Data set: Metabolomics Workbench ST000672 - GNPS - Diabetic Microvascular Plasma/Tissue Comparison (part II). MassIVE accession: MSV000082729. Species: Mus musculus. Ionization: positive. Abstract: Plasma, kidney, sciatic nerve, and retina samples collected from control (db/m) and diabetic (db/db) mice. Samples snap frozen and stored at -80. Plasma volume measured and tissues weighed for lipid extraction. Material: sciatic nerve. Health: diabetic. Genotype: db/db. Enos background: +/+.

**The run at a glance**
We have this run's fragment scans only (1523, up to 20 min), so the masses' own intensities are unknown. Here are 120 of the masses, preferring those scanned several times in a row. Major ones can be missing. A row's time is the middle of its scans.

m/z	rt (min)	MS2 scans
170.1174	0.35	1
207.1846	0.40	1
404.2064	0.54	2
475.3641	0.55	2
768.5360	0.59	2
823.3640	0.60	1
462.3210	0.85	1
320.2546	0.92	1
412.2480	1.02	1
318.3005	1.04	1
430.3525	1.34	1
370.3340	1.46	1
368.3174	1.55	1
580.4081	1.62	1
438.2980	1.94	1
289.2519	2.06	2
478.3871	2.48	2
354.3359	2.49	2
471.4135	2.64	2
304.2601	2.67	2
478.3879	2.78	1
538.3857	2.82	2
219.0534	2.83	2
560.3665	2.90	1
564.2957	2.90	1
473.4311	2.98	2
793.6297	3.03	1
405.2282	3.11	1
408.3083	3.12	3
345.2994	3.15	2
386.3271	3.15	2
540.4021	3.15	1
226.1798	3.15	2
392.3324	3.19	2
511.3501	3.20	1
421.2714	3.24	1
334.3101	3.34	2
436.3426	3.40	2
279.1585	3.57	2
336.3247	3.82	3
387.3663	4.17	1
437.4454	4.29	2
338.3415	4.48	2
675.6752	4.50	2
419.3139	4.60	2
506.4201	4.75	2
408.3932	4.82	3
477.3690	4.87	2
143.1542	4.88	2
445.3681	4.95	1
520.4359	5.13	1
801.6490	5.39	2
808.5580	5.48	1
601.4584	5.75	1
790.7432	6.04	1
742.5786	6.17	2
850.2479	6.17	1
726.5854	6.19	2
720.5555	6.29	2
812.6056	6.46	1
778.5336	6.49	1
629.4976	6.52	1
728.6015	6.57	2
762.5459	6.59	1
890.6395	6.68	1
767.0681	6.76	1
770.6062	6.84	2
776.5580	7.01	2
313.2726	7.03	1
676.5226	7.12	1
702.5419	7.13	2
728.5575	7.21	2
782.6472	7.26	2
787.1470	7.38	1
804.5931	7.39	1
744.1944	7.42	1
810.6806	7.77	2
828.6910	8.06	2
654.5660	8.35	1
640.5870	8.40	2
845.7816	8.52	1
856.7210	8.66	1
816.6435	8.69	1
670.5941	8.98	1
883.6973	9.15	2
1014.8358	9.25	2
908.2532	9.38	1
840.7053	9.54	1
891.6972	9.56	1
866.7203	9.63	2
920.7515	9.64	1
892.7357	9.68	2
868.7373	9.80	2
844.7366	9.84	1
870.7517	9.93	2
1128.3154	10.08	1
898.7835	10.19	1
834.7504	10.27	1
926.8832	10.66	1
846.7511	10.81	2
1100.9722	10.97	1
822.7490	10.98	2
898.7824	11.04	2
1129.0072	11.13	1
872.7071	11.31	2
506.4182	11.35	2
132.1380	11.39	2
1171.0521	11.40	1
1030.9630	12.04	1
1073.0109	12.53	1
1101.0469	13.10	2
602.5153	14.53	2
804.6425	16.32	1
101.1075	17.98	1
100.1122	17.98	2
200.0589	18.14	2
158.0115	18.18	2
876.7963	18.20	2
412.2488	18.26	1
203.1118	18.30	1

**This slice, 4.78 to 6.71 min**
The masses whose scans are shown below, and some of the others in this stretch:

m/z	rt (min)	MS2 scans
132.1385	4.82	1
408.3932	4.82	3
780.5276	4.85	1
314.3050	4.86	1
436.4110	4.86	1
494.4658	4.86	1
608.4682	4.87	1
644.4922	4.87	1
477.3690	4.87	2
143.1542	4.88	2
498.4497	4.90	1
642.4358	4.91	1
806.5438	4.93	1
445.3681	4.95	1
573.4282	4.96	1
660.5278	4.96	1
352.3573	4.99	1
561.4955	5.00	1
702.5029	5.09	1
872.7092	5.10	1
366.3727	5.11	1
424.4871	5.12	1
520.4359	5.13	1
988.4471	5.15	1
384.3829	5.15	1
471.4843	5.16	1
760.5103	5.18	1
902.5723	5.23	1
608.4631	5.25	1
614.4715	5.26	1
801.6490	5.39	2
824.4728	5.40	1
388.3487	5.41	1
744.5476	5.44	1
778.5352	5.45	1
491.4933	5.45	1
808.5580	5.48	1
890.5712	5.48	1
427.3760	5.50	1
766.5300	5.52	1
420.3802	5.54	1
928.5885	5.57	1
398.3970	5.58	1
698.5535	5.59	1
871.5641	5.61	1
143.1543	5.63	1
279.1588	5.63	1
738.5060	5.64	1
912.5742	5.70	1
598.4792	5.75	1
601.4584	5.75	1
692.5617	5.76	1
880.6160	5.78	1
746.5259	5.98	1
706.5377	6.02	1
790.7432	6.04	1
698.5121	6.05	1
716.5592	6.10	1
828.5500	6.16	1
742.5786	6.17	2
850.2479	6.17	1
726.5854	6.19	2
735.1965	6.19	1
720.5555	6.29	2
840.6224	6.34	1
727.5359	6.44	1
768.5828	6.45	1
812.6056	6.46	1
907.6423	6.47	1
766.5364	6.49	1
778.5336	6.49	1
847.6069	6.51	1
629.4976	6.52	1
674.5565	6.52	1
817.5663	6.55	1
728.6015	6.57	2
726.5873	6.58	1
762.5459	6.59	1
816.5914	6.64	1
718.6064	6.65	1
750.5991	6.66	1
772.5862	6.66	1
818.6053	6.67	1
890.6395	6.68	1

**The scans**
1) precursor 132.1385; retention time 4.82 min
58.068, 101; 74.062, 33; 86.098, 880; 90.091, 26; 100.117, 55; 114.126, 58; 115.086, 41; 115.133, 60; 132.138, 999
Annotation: Composition C7H18NO+; not identified further. A better scan would help confirm this.

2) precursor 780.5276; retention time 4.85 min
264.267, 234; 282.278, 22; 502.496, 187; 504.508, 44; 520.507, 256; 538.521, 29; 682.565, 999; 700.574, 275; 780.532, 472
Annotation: C40H78NO11S+; most likely C40H77NO11S as [M+H]+. No structure assigned. Estimated probability 0.97. Likely class: Sphingolipids.
Peak assignments:
  264.267: C18H34N+
  502.496: C34H64NO+
  520.507: C34H66NO2+
  682.565: C40H76NO7+ (H2O4S lost)
  700.574: C40H78NO8+ (SO3 lost)
  780.532: C40H78NO11S+ (precursor)

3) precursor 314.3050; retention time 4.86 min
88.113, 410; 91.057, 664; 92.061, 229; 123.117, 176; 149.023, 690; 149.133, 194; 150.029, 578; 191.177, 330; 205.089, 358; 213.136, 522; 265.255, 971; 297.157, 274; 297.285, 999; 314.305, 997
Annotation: Best ion formula, uncertain: C19H40NO2+.

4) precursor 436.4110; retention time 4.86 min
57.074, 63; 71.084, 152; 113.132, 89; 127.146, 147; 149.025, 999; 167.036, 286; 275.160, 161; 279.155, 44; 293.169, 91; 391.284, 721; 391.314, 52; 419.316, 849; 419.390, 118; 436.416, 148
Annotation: Low-mass fragments fit 113.132 C8H17+, 71.084 C5H11+.

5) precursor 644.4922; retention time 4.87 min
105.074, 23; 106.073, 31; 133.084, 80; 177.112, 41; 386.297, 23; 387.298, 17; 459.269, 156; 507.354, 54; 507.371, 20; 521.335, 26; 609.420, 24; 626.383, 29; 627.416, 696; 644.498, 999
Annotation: Composition C32H70NO11+; not identified further. A better scan would help confirm this.

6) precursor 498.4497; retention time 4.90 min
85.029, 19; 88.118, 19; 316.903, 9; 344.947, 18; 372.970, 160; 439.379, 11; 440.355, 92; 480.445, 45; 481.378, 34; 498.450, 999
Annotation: Best ion formula, uncertain: C30H60NO4+.

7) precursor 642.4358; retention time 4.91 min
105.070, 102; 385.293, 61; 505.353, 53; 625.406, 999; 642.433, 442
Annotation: Best ion formula, uncertain: C38H60NO7+. Estimated probability 0.51.
Possible structures for C38H56O7 [M+NH4]+ (probability):
  CCCCCCCCCCCCCCCC(=O)OCC(O)C1OC(c2ccc(C)cc2)OC2COC(c3ccc(C)cc3)OC21 (in silico): 10%
  not listed: 90%
Peak assignments:
  105.070: C8H9+
  385.293: C22H41O5+
  505.353: C30H49O6+
  625.406: C38H57O7+ (NH3 lost)
  642.433: C38H60NO7+ (precursor)

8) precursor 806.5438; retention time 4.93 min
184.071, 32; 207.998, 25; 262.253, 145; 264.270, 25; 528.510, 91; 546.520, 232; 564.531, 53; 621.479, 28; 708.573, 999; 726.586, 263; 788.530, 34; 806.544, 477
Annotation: Tentatively the lipid SHexCer 36:2;O2 (C42H79NO11S, [M+H]+). Estimated probability 0.53.
Peak assignments:
  262.253: C18H32N+
  564.531: C36H70NO3+
  708.573: C42H78NO7+ (H2O4S lost)
  726.586: C42H80NO8+ (SO3 lost)
  806.544: C42H80NO11S+ (precursor)

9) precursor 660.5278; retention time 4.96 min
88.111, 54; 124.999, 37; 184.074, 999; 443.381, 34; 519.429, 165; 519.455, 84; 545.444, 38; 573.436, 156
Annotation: Low-mass fragments fit 88.111 C5H14N+. Candidate ion formulas, none certain: C39H70N3O5+ 0.09.

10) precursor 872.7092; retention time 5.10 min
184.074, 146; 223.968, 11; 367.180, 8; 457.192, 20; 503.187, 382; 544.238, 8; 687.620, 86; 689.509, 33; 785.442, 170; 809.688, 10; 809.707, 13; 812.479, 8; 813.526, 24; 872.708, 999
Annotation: Best ion formula, uncertain: C50H99NO8P+.

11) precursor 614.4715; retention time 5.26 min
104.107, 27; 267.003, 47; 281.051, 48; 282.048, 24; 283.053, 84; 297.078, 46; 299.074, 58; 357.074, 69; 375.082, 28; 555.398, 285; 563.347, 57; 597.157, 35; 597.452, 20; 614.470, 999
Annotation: Precursor loses C3H9N to 555.398. Low-mass fragments fit 104.107 C5H14NO+.

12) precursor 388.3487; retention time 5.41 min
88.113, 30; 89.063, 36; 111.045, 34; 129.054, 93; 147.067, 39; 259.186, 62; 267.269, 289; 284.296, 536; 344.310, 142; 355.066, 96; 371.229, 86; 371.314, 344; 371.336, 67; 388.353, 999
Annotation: Low-mass fragments fit 111.045 C6H7O2+, 88.113 C5H14N+.

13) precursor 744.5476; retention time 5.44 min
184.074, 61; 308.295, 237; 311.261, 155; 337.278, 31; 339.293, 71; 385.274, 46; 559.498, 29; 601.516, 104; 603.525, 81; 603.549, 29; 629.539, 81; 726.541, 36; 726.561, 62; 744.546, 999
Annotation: Precursor loses H2O to 726.541. Candidate ion formulas, none certain: C41H79NO8P+ 0.63. If right, neutral C41H78NO8P, [M+H]+. Assuming C41H79NO8P+: fragments: 726.541 C41H77NO7P+, 603.549 C36H76O4P+, 601.516 C39H69O4+, 308.295 C20H38NO+, 184.074 C5H15NO4P+.

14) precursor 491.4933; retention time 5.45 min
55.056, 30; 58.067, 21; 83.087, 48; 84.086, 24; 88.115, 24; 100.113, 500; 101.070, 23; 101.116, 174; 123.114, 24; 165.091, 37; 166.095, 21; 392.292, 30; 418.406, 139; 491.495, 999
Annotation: C32H63N2O+; most likely C32H62N2O as [M+H]+. No structure assigned. Estimated probability 0.82.
Possible structures for C32H62N2O [M+H]+ (probability):
  CCCCCCCCC=CCCCCCCCCCCCCC(=O)NC1CC(C)(C)NC(C)(C)C1 (in silico): 13%
  not listed: 87%
Peak assignments:
  83.087: C6H11+
  100.113: C6H14N+
  101.070: C4H9N2O+
  418.406: C28H52NO+ (C4H11N lost)
  491.495: C32H63N2O+ (precursor)

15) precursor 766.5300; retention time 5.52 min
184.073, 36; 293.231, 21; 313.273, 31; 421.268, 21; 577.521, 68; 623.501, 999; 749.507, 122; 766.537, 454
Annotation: Best ion formula, uncertain: C43H77NO8P+. Estimated probability 0.65.
Peak assignments:
  749.507: C43H74O8P+ (NH3 lost)
  766.537: C43H77NO8P+ (precursor)

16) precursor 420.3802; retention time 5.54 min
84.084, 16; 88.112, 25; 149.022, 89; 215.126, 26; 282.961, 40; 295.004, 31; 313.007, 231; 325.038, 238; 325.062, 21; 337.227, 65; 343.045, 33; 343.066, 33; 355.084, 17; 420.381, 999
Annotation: Composition C25H51NNaO2+; not identified further. Another ion of the same compound would help confirm this.

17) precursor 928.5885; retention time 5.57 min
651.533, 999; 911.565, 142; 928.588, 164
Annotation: Tentatively the lipid PI 40:6 (C49H83O13P, [M+NH4]+). Estimated probability 0.58.
Peak assignments:
  911.565: C49H84O13P+ (NH3 lost)
  928.588: C49H87NO13P+ (precursor)

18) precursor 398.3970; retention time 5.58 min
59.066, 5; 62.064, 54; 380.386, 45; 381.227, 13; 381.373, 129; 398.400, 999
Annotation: [M+H]+ of C25H51NO2; a weak lead is Tricosanoyl Ethanolamide, CCCCCCCCCCCCCCCCCCCCCCC(=O)NCCO or something close to it. Estimated probability 0.56. Likely class: Organonitrogen compounds.
Peak assignments:
  380.386: C25H50NO+ (H2O lost)
  381.373: C25H49O2+ (NH3 lost)
  398.400: C25H52NO2+ (precursor)

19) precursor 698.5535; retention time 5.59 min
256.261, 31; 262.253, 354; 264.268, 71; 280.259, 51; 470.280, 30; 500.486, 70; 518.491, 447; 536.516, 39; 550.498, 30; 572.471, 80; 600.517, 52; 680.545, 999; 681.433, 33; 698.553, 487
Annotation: Tentatively the lipid HexCer 34:2;O2 (C40H75NO8, [M+H]+). Estimated probability 0.51.
Peak assignments:
  262.253: C18H32N+
  264.268: C18H34N+
  500.486: C34H62NO+
  518.491: C34H64NO2+
  600.517: C35H70NO6+ (C5H6O2 lost)
  680.545: C40H74NO7+ (H2O lost)
  698.553: C40H76NO8+ (precursor)

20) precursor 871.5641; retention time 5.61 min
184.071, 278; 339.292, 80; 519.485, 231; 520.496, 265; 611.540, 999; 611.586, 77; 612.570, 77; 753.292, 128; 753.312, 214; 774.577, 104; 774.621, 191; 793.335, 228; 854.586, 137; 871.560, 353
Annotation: Best ion formula, uncertain: C47H84O12P+. A better scan would help confirm this.

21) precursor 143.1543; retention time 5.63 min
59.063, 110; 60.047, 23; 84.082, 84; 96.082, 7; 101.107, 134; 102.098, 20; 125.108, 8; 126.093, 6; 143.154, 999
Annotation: C8H19N2+; most likely C8H18N2 as [M+H]+. No structure assigned. Estimated probability 0.86. Likely class: Organonitrogen compounds.
Possible structures for C8H18N2 [M+H]+ (probability):
  N,N'-di(propan-2-yl)ethene-1,2-diamine, CC(C)NC=CNC(C)C: 6%
  N,N'-di(propan-2-yl)ethanimidamide, CC(=NC(C)C)NC(C)C: 6%
  not listed: 88%
Peak assignments:
  84.082: C5H10N+ (C3H9N lost)
  101.107: C5H13N2+ (C3H6 lost)
  143.154: C8H19N2+ (precursor)

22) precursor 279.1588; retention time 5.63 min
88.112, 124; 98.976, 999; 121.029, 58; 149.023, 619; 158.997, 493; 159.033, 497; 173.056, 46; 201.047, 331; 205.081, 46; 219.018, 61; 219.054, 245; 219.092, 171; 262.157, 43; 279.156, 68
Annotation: Reads as calcium adduct ion (CaC10H27N2O4+). Estimated probability 0.73.

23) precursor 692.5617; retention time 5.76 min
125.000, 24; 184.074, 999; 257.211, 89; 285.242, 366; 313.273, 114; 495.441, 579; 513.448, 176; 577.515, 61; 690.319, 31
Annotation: Candidate ion formulas, none certain: C45H74NO4+ 0.28; C38H79NO7P+ 0.24.

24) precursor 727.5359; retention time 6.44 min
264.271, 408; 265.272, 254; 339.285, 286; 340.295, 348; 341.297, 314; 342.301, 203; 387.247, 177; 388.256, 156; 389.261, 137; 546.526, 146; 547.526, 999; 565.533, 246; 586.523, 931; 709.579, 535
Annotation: Best ion formula, uncertain: C40H76N2O7P+.
Peak assignments:
  342.301: C20H40NO3+
  546.526: C36H68NO2+
  565.533: C35H69N2O3+

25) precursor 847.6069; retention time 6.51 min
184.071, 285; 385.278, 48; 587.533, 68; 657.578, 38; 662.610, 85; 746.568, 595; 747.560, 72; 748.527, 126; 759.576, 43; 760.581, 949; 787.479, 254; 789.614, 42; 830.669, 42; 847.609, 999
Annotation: Best ion formula, uncertain: C48H88KO9+. Another ion of the same compound would help confirm this.

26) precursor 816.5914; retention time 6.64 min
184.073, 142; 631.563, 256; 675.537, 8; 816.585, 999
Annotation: Tentatively the lipid PC O-40:8 (C48H82NO7P, [M+H]+). A better scan would help confirm this. Estimated probability 0.68.
Peak assignments:
  184.073: C5H15NO4P+
  631.563: C41H75O4+
  816.585: C48H83NO7P+ (precursor)

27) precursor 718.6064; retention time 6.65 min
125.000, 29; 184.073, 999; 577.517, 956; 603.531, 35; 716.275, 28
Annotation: Candidate ion formulas, none certain: C41H85NO6P+ 0.23.

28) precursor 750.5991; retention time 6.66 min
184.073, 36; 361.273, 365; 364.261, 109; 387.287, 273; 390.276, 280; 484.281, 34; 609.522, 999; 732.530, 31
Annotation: Candidate ion formulas, none certain: C41H85NO8P+ 0.75; C48H80NO5+ 0.17. If right, neutral C41H84NO8P, [M+H]+. Assuming C41H85NO8P+: fragment formulas: 609.522 C34H74O6P+, 387.287 C25H39O3+, 361.273 C23H37O3+.

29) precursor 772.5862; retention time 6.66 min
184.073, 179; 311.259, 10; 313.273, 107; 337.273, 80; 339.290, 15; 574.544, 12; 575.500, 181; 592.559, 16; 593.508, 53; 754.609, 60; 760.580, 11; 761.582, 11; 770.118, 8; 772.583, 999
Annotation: Formula only (level 4): ion C43H83NO8P+; adduct uncertain.
Peak assignments:
  184.073: C5H15NO4P+
  311.259: C19H35O3+
  313.273: C19H37O3+
  337.273: C21H37O3+
  339.290: C21H39O3+
  575.500: C37H67O4+
  772.583: C43H83NO8P+ (precursor)

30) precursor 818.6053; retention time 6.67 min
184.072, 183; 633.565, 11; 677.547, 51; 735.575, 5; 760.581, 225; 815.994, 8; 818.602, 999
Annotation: [M+H]+ of PC O-40:7, C48H84NO7P (rule-based lipid annotation).
Peak assignments:
  184.072: C5H15NO4P+
  760.581: C46H81O6P+•
  818.602: C48H85NO7P+ (precursor)

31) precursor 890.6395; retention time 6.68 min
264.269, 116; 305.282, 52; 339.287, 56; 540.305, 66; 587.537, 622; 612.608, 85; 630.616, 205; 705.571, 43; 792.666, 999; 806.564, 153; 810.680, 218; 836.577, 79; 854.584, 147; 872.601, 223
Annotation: C48H92NO11S+; most likely C48H91NO11S as [M+H]+. No structure assigned. Estimated probability 0.98.
Peak assignments:
  264.269: C18H34N+
  305.282: C21H37O+
  339.287: C21H39O3+
  587.537: C39H71O3+
  630.616: C42H80NO2+
  792.666: C48H90NO7+ (H2O4S lost)
  806.564: C46H80NO8S+
  810.680: C48H92NO8+ (SO3 lost)
  872.601: C48H88O11S+•

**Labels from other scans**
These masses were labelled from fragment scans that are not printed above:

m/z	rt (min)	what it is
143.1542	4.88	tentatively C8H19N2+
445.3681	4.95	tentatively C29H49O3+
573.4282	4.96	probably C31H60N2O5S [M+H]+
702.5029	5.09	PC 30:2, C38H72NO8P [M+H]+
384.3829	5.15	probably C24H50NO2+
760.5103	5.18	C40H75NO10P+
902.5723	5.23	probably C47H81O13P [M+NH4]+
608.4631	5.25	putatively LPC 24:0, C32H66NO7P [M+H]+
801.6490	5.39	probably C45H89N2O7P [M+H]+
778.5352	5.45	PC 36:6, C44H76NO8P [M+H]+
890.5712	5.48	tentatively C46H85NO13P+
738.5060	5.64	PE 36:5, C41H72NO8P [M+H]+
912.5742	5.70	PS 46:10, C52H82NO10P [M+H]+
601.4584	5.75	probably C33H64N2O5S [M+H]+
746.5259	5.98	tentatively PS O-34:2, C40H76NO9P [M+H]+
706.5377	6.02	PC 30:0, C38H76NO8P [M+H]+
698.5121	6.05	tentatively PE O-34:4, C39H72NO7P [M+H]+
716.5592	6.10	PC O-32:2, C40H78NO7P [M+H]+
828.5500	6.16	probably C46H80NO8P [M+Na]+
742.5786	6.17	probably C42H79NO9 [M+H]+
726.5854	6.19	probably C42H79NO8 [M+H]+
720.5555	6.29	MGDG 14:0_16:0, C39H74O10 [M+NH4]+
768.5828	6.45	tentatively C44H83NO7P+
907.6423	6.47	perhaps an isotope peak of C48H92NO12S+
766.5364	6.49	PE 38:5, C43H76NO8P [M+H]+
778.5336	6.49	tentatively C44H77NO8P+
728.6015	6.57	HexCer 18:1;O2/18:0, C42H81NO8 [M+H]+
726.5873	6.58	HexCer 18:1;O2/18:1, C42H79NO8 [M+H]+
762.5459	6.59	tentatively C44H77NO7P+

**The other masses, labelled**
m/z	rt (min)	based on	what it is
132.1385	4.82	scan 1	probably C7H18NO+
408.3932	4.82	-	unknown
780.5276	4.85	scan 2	probably C40H77NO11S [M+H]+
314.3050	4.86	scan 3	tentatively C19H40NO2+
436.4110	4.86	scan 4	unknown
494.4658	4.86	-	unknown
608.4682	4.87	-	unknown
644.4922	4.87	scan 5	probably C32H70NO11+
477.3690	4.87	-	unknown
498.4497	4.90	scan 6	tentatively C30H60NO4+
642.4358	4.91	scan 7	tentatively C38H60NO7+
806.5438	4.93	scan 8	tentatively SHexCer 36:2;O2, C42H79NO11S [M+H]+
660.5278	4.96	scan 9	unknown
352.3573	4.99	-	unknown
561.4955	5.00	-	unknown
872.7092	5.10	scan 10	tentatively C50H99NO8P+
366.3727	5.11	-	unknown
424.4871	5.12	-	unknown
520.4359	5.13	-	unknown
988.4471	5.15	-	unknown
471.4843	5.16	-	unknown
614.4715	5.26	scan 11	unknown
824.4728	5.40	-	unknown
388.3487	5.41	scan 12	unknown
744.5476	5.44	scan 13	unknown
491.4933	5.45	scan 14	probably C32H62N2O [M+H]+
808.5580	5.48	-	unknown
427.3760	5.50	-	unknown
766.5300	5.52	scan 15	tentatively C43H77NO8P+
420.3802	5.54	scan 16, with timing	probably [M+Na]+ of the molecule that gives 398.3970 (tentatively Tricosanoyl Ethanolamide or an isomer)
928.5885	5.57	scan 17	tentatively PI 40:6, C49H83O13P [M+NH4]+
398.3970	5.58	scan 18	tentatively Tricosanoyl Ethanolamide or an isomer, C25H51NO2 [M+H]+
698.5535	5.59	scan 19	tentatively HexCer 34:2;O2, C40H75NO8 [M+H]+
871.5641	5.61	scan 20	tentatively C47H84O12P+
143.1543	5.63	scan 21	probably C8H18N2 [M+H]+
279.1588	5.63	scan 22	probably a calcium adduct ion
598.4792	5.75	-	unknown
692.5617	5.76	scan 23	unknown
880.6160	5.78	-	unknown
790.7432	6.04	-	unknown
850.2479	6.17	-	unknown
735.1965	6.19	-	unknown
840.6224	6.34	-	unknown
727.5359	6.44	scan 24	tentatively C40H76N2O7P+
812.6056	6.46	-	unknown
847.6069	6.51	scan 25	tentatively C48H88KO9+
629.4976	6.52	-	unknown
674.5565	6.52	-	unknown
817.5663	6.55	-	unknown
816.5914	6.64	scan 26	tentatively PC O-40:8, C48H82NO7P [M+H]+
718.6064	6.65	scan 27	unknown
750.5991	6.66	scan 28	unknown
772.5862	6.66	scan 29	C43H83NO8P+
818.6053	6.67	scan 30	PC O-40:7, C48H84NO7P [M+H]+
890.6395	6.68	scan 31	probably C48H91NO11S [M+H]+

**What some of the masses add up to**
- At 5.58 min, 2 masses probably come from one molecule, tentatively Tricosanoyl Ethanolamide or an isomer (C25H51NO2): 398.3970 [M+H]+ and 420.3802 [M+Na]+.